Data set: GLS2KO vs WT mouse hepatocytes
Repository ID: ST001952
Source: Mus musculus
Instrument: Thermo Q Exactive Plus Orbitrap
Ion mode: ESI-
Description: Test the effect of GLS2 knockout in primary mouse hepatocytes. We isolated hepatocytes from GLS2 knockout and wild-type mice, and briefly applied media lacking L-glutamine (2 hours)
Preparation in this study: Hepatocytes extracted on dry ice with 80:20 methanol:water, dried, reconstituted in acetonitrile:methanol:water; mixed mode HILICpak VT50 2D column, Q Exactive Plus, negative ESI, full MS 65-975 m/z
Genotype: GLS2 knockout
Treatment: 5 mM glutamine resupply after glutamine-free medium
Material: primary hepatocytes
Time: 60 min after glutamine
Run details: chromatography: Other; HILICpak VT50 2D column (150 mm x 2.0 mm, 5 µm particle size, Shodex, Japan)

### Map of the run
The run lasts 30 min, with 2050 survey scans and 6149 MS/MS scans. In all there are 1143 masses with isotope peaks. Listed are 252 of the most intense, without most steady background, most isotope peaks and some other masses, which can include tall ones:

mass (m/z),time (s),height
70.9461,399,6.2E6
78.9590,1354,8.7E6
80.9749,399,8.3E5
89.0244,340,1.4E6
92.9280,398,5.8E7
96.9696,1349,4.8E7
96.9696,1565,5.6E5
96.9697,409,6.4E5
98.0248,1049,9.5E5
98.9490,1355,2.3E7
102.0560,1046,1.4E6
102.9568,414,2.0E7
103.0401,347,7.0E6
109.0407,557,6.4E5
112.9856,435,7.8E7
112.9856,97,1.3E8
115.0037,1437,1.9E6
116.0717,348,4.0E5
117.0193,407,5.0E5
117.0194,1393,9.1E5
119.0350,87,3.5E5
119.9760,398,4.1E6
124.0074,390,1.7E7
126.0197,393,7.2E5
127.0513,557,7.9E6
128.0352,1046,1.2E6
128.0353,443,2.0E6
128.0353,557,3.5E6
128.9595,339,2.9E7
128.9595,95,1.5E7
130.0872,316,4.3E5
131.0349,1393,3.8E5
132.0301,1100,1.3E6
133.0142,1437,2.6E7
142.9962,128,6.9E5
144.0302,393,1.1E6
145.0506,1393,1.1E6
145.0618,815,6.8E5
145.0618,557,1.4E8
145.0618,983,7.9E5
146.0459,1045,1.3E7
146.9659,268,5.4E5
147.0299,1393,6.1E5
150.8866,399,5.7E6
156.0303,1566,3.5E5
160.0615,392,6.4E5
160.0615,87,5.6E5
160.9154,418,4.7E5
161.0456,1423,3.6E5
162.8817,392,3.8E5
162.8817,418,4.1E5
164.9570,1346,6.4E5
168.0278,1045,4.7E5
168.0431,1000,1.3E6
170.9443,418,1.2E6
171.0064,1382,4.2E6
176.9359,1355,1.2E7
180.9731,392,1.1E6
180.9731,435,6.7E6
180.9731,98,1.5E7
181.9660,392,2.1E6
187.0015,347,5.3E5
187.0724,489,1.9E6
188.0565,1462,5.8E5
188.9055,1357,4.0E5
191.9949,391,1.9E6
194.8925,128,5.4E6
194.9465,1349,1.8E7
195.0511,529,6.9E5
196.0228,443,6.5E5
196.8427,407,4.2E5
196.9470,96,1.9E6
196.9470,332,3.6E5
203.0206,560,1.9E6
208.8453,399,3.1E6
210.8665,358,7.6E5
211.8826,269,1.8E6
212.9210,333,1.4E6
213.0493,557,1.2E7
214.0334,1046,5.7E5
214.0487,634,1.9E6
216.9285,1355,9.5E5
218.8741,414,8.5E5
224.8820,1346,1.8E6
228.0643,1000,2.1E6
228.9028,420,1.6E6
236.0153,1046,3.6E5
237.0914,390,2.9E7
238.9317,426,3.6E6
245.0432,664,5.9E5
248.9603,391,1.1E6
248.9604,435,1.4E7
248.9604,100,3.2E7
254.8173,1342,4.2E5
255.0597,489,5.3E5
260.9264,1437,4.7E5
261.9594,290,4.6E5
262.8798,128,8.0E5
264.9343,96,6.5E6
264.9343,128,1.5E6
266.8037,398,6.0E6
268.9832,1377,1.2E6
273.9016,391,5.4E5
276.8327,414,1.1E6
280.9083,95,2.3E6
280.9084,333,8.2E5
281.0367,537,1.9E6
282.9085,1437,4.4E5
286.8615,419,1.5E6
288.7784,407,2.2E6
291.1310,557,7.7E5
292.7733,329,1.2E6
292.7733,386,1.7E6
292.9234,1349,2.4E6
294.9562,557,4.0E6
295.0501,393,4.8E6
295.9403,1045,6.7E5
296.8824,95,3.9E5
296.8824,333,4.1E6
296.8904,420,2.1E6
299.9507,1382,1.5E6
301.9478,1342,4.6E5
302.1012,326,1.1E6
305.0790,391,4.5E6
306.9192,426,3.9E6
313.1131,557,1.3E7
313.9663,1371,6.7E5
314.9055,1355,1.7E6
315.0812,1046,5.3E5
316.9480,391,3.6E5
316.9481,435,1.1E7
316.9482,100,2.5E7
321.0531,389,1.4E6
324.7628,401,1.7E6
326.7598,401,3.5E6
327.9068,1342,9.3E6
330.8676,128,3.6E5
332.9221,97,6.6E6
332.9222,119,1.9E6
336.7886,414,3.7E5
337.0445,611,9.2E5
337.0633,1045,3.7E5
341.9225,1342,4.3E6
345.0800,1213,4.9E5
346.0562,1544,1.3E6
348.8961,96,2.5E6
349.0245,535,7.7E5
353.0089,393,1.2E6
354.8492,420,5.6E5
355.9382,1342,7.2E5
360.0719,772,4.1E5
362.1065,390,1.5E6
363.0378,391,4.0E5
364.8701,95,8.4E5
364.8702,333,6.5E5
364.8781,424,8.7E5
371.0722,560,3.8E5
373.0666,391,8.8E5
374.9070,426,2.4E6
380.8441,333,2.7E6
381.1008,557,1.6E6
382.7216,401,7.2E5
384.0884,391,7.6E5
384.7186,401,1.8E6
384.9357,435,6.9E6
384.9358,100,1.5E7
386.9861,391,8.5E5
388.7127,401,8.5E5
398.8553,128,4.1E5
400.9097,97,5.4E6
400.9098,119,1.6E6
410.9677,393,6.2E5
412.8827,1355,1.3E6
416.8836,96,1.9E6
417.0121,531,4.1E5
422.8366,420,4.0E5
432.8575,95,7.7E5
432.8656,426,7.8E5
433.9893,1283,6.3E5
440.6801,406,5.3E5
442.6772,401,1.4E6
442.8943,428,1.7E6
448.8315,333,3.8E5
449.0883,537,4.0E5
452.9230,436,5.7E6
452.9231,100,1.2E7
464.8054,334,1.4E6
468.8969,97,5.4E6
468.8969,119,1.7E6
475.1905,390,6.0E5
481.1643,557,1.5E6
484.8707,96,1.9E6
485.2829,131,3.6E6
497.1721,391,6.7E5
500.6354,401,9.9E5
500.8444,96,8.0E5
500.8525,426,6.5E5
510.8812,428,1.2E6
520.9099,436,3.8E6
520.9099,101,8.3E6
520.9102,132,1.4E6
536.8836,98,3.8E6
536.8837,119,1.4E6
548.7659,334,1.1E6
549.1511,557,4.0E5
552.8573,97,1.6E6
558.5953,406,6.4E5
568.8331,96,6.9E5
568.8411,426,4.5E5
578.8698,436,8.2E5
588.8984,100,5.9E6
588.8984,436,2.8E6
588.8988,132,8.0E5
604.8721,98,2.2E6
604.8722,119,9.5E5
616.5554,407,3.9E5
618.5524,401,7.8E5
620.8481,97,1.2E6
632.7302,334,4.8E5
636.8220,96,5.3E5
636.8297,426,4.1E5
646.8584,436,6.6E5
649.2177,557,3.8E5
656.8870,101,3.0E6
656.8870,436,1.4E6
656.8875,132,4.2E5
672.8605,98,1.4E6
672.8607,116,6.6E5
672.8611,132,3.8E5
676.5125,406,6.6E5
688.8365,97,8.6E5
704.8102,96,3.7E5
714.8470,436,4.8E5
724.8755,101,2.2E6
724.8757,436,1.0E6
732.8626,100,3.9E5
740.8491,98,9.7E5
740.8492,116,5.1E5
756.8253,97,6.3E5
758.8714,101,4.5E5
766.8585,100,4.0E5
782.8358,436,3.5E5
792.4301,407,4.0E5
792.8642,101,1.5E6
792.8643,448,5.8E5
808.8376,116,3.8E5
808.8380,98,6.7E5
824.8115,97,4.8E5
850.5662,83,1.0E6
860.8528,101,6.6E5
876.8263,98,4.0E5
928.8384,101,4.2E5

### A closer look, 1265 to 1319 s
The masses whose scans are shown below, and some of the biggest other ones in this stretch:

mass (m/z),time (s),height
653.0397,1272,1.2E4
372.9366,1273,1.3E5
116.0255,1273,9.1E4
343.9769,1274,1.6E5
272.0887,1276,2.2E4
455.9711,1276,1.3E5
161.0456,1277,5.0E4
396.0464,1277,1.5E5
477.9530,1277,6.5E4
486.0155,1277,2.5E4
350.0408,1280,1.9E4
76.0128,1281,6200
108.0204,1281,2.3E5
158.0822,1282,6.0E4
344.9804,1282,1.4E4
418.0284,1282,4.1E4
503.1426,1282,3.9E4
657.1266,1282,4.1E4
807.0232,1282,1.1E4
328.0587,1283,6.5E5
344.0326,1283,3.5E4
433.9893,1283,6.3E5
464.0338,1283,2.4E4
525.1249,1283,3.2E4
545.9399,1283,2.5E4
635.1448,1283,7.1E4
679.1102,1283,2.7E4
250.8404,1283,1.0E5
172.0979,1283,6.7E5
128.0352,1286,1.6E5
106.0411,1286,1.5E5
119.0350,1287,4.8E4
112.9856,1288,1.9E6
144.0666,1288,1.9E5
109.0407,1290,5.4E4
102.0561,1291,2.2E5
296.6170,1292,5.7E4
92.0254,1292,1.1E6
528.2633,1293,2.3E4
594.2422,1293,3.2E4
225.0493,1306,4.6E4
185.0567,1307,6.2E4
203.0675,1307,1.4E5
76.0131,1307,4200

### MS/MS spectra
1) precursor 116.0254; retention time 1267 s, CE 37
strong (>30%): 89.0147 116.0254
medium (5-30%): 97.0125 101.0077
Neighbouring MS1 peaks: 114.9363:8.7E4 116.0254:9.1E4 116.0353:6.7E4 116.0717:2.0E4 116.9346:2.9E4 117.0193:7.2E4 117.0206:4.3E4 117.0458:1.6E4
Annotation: C6H2N3-; most likely C6H3N3 as [M-H]-. No structure assigned.

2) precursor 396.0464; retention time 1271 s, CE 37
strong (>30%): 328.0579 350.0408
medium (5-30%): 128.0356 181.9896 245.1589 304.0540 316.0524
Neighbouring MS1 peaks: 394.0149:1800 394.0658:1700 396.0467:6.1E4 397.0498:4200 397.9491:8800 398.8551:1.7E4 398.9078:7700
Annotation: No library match. Candidate ion formulas, none certain: C16H12F2N3O5S- 0.15. Precursor loses CH2O2 to 350.0408.

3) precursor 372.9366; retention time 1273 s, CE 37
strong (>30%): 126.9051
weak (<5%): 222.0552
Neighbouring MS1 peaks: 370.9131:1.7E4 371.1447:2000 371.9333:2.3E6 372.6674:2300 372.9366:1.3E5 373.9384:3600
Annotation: Reads as inorganic or metal-containing ion.

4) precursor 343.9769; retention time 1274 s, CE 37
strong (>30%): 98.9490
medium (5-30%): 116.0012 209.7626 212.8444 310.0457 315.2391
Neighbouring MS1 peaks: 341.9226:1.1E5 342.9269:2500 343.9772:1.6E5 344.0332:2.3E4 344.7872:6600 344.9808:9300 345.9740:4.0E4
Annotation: Reads as inorganic or metal-containing ion.

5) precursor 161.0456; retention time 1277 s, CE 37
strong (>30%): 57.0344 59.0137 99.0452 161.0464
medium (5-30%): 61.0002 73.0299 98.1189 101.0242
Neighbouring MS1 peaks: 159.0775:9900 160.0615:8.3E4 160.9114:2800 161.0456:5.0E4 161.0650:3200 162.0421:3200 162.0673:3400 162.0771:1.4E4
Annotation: The ion is C6H9O5-. Class: Fatty Acyls.
Fragment ions: 57.0344 = C3H5O- (C3H4O4 lost); 59.0137 = C2H3O2- (C4H6O3 lost); 73.0299 = C3H5O2- (C3H4O3 lost); 99.0452 = C5H7O2- (CH2O3 lost); 101.0242 = C4H5O3- (C2H4O2 lost); 161.0464 = C6H9O5- (precursor)

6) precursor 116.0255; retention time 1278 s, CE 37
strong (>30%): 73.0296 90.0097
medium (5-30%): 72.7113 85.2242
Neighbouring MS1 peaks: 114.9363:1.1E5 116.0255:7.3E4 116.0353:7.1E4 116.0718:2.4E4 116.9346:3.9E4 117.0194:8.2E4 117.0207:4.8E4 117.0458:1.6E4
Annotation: The ion is C6H2N3-. A better scan would help confirm this. Some main peaks are unassigned, so the spectrum may be mixed. The spectrum may be mixed.

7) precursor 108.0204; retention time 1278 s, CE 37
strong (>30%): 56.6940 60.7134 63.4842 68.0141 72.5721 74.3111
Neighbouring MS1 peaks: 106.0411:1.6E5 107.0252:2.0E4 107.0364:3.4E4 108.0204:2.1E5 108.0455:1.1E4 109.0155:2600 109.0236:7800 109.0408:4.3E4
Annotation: The ion is C4H2N3O-. A better scan would help confirm this. Some main peaks are unassigned, so the spectrum may be mixed.

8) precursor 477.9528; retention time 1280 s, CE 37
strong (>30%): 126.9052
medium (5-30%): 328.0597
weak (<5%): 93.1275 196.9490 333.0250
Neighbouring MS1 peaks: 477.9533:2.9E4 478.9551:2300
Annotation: Reads as inorganic or metal-containing ion.

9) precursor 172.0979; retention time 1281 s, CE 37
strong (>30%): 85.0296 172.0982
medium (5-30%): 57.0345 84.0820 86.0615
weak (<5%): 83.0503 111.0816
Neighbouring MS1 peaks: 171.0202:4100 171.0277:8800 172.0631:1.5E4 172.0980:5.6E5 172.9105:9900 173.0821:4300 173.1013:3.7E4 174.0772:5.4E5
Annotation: The ion is C8H14NO3-.
Fragment ions: 57.0345 = C3H5O- (C5H9NO2 lost); 84.0820 = C5H10N- (C3H4O3 lost); 85.0296 = C4H5O2- (C4H9NO lost); 86.0615 = C4H8NO- (C4H6O2 lost); 172.0982 = C8H14NO3- (precursor)

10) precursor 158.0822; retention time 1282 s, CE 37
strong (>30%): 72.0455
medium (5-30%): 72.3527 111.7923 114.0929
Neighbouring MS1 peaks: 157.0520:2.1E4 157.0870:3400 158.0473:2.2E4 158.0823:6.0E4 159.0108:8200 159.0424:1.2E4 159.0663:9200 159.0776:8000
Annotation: C7H12NO3-; most likely C7H13NO3 as [M-H]-. No structure assigned.
Fragment ions: 72.0455 = C3H6NO- (C4H6O2 lost); 114.0929 = C6H12NO- (CO2 lost)

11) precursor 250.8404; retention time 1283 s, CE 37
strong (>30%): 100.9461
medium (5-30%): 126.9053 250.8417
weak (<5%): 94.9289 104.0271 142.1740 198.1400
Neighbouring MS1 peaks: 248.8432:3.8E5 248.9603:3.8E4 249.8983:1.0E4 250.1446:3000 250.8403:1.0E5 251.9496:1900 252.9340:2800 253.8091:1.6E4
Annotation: Reads as inorganic or metal-containing ion.

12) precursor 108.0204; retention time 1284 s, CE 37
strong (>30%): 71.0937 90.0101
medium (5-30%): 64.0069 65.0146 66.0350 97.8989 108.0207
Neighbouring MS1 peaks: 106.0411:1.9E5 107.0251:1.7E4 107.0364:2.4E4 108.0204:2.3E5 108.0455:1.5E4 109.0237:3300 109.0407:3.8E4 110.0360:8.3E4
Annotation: C4H2N3O-; most likely C4H3N3O as [M-H]-. No structure assigned.
Fragment ions: 65.0146 = C3HN2- (HNCO lost); 90.0101 = C4N3- (H2O lost); 108.0207 = C4H2N3O- (precursor)
Chance of each structure for C4H3N3O [M-H]-: 2-[amino(hydroxy)methylidene]propanedinitrile, N#CC(C#N)=C(N)O, p=20%; N#CCC(C#N)=NO (in silico), p=11%; 2-[(hydroxyamino)methylidene]propanedinitrile, N#CC(C#N)=CNO, p=7%; other, p=62%

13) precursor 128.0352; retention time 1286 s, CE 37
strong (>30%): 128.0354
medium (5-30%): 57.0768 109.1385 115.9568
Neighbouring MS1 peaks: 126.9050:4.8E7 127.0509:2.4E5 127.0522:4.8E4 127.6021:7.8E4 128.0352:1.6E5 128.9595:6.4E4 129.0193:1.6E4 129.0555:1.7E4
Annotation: Best ion formula, uncertain: C5H6NO3-.

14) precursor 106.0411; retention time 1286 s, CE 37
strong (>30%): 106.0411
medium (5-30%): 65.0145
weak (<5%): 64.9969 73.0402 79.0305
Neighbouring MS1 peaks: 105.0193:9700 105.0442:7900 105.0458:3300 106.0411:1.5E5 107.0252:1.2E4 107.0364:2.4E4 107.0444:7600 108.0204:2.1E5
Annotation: C5H4N3-; most likely C5H5N3 as [M-H]-. No structure assigned.
Fragment ions: 65.0145 = C3HN2- (C2H3N lost); 79.0305 = C4H3N2- (HCN lost); 106.0411 = C5H4N3- (precursor)
Chance of each structure for C5H5N3 [M-H]-: 2-ethanimidoylpropanedinitrile, CC(=N)C(C#N)C#N, p=12%; 5-methyl-1H-pyrazole-3-carbonitrile, Cc1cc(C#N)n[nH]1, p=4%; other, p=84%

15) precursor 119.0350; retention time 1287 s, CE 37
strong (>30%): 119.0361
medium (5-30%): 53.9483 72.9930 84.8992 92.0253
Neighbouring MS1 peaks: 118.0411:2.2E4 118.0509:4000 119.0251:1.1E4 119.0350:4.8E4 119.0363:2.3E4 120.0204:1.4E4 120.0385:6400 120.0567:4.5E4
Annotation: The ion is C4H7O4-.

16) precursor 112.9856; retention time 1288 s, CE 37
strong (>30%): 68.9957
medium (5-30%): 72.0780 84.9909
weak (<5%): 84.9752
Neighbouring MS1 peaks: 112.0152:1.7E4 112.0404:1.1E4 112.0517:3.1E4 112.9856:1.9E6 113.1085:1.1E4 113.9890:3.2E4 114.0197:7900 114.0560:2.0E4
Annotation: C2F3O2-; most likely C2HF3O2 as [M-H]-. No structure assigned.
Fragment ions: 68.9957 = CF3- (CO2 lost); 84.9909 = CF3O- (CO lost)
Chance of each structure for C2HF3O2 [M-H]-: Trifluoroacetic acid, O=C(O)C(F)(F)F, p=49%; 2,2-difluoro-2-hydroxyacetyl fluoride, O=C(F)C(O)(F)F, p=8%; other, p=43%

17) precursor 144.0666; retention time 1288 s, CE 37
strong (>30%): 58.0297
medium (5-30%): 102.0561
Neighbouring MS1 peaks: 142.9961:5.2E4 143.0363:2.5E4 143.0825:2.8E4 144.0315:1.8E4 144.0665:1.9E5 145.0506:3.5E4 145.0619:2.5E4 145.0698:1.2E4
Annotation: Tentatively 4-acetamidobutanoate, CC(=O)NCCCC(=O)O or a related isomer (C6H11NO3, [M-H]-).
Fragment ions: 58.0297 = C2H4NO- (C4H6O2 lost); 102.0561 = C4H8NO2- (C2H2O lost)
Chance of each structure for C6H11NO3 [M-H]-: 4-acetamidobutanoate, CC(=O)NCCCC(=O)O, p=35%; 2-acetamidobutanoic acid, CCC(NC(C)=O)C(=O)O, p=3%; 3-acetamidobutanoic acid, CC(=O)NC(C)CC(=O)O, p=3%; other, p=59%

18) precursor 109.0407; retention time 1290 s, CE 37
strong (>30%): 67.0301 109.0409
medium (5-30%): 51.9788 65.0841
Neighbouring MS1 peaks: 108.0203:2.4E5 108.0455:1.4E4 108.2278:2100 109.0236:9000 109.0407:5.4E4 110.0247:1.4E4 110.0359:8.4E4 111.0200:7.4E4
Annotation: C5H5N2O-; most likely C5H6N2O as [M-H]-. No structure assigned.
Fragment ions: 67.0301 = C3H3N2- (C2H2O lost); 109.0409 = C5H5N2O- (precursor)
Chance of each structure for C5H6N2O [M-H]-: 1-Acetylimidazole, CC(=O)n1ccnc1, p=34%; other, p=66%

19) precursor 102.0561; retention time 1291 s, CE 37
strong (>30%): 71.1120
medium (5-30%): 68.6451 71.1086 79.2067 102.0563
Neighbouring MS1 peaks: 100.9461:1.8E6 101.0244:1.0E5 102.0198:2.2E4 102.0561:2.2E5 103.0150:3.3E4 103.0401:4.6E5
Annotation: Best ion formula, uncertain: C4H8NO2-. May be an in-source fragment. Some main peaks are unassigned, so the spectrum may be mixed.

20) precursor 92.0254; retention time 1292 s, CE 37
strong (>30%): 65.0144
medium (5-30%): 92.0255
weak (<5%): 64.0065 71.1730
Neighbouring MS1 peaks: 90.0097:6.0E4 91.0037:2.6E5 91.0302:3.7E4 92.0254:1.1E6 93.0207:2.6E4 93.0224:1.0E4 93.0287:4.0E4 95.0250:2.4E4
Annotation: C4H2N3-; most likely C4H3N3 as [M-H]-. No structure assigned.
Fragment ions: 65.0144 = C3HN2- (HCN lost); 92.0255 = C4H2N3- (precursor)
Chance of each structure for C4H3N3 [M-H]-: 2-(aminomethylidene)propanedinitrile, N#CC(C#N)=CN, p=29%; 2-aminobut-2-enedinitrile, N#CC=C(N)C#N, p=5%; 1H-pyrazole-4-carbonitrile, N#Cc1cn[nH]c1, p=4%; other, p=62%

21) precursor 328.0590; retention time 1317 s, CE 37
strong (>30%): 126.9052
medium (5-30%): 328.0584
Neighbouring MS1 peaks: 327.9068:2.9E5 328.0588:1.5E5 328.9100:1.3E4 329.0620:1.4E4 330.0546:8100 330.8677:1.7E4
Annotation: Reads as inorganic or metal-containing ion. The spectrum may be mixed.

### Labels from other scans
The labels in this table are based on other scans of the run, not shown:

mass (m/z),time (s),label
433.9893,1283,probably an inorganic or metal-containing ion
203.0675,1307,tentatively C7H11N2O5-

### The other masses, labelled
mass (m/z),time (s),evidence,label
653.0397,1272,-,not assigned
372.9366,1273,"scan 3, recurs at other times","probably an inorganic or metal-containing ion (perhaps background, or a peak's tail)"
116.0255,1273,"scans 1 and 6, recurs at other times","probably C6H3N3 [M-H]- (perhaps background, or a peak's tail)"
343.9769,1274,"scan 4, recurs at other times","probably an inorganic or metal-containing ion (perhaps background, or a peak's tail)"
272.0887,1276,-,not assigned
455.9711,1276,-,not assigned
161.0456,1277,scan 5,C6H9O5-
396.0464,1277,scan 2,not assigned
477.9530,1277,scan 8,probably an inorganic or metal-containing ion
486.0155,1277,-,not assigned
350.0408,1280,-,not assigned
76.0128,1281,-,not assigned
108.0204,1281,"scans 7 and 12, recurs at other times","probably C4H3N3O [M-H]- (perhaps background, or a peak's tail)"
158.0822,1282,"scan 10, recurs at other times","probably C7H13NO3 [M-H]- (perhaps background, or a peak's tail)"
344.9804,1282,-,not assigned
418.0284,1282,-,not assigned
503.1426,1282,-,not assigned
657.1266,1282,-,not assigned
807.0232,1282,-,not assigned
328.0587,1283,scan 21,probably an inorganic or metal-containing ion
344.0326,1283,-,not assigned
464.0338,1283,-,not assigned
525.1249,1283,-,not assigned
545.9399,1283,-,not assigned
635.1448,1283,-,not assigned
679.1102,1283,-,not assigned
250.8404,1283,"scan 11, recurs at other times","probably an inorganic or metal-containing ion (perhaps background, or a peak's tail)"
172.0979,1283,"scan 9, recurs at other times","C8H14NO3- (perhaps background, or a peak's tail)"
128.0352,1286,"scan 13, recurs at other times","tentatively C5H6NO3- (perhaps background, or a peak's tail)"
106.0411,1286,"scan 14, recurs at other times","probably C5H5N3 [M-H]- (perhaps background, or a peak's tail)"
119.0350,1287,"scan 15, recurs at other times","probably C4H7O4- (perhaps background, or a peak's tail)"
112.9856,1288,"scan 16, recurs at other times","probably C2HF3O2 [M-H]- (perhaps background, or a peak's tail)"
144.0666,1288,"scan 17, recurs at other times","tentatively 4-acetamidobutanoate or an isomer, C6H11NO3 [M-H]- (perhaps background, or a peak's tail)"
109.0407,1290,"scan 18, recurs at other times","probably C5H6N2O [M-H]- (perhaps background, or a peak's tail)"
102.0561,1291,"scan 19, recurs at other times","tentatively C4H8NO2- (the spectrum may be mixed) (perhaps background, or a peak's tail)"
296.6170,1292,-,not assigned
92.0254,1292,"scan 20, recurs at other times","probably C4H3N3 [M-H]- (perhaps background, or a peak's tail)"
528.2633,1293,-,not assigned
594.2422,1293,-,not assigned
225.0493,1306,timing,probably [M+Na-2H]- of the molecule that gives 203.0675 (tentatively C7H12N2O5)
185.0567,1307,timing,probably [M-H-H2O]- of the molecule that gives 203.0675 (tentatively C7H12N2O5)
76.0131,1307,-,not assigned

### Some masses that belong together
- At 1307 s, 3 masses probably come from one molecule, C7H12N2O5: 203.0675 [M-H]-, 225.0493 [M+Na-2H]- and 185.0567 [M-H-H2O]-.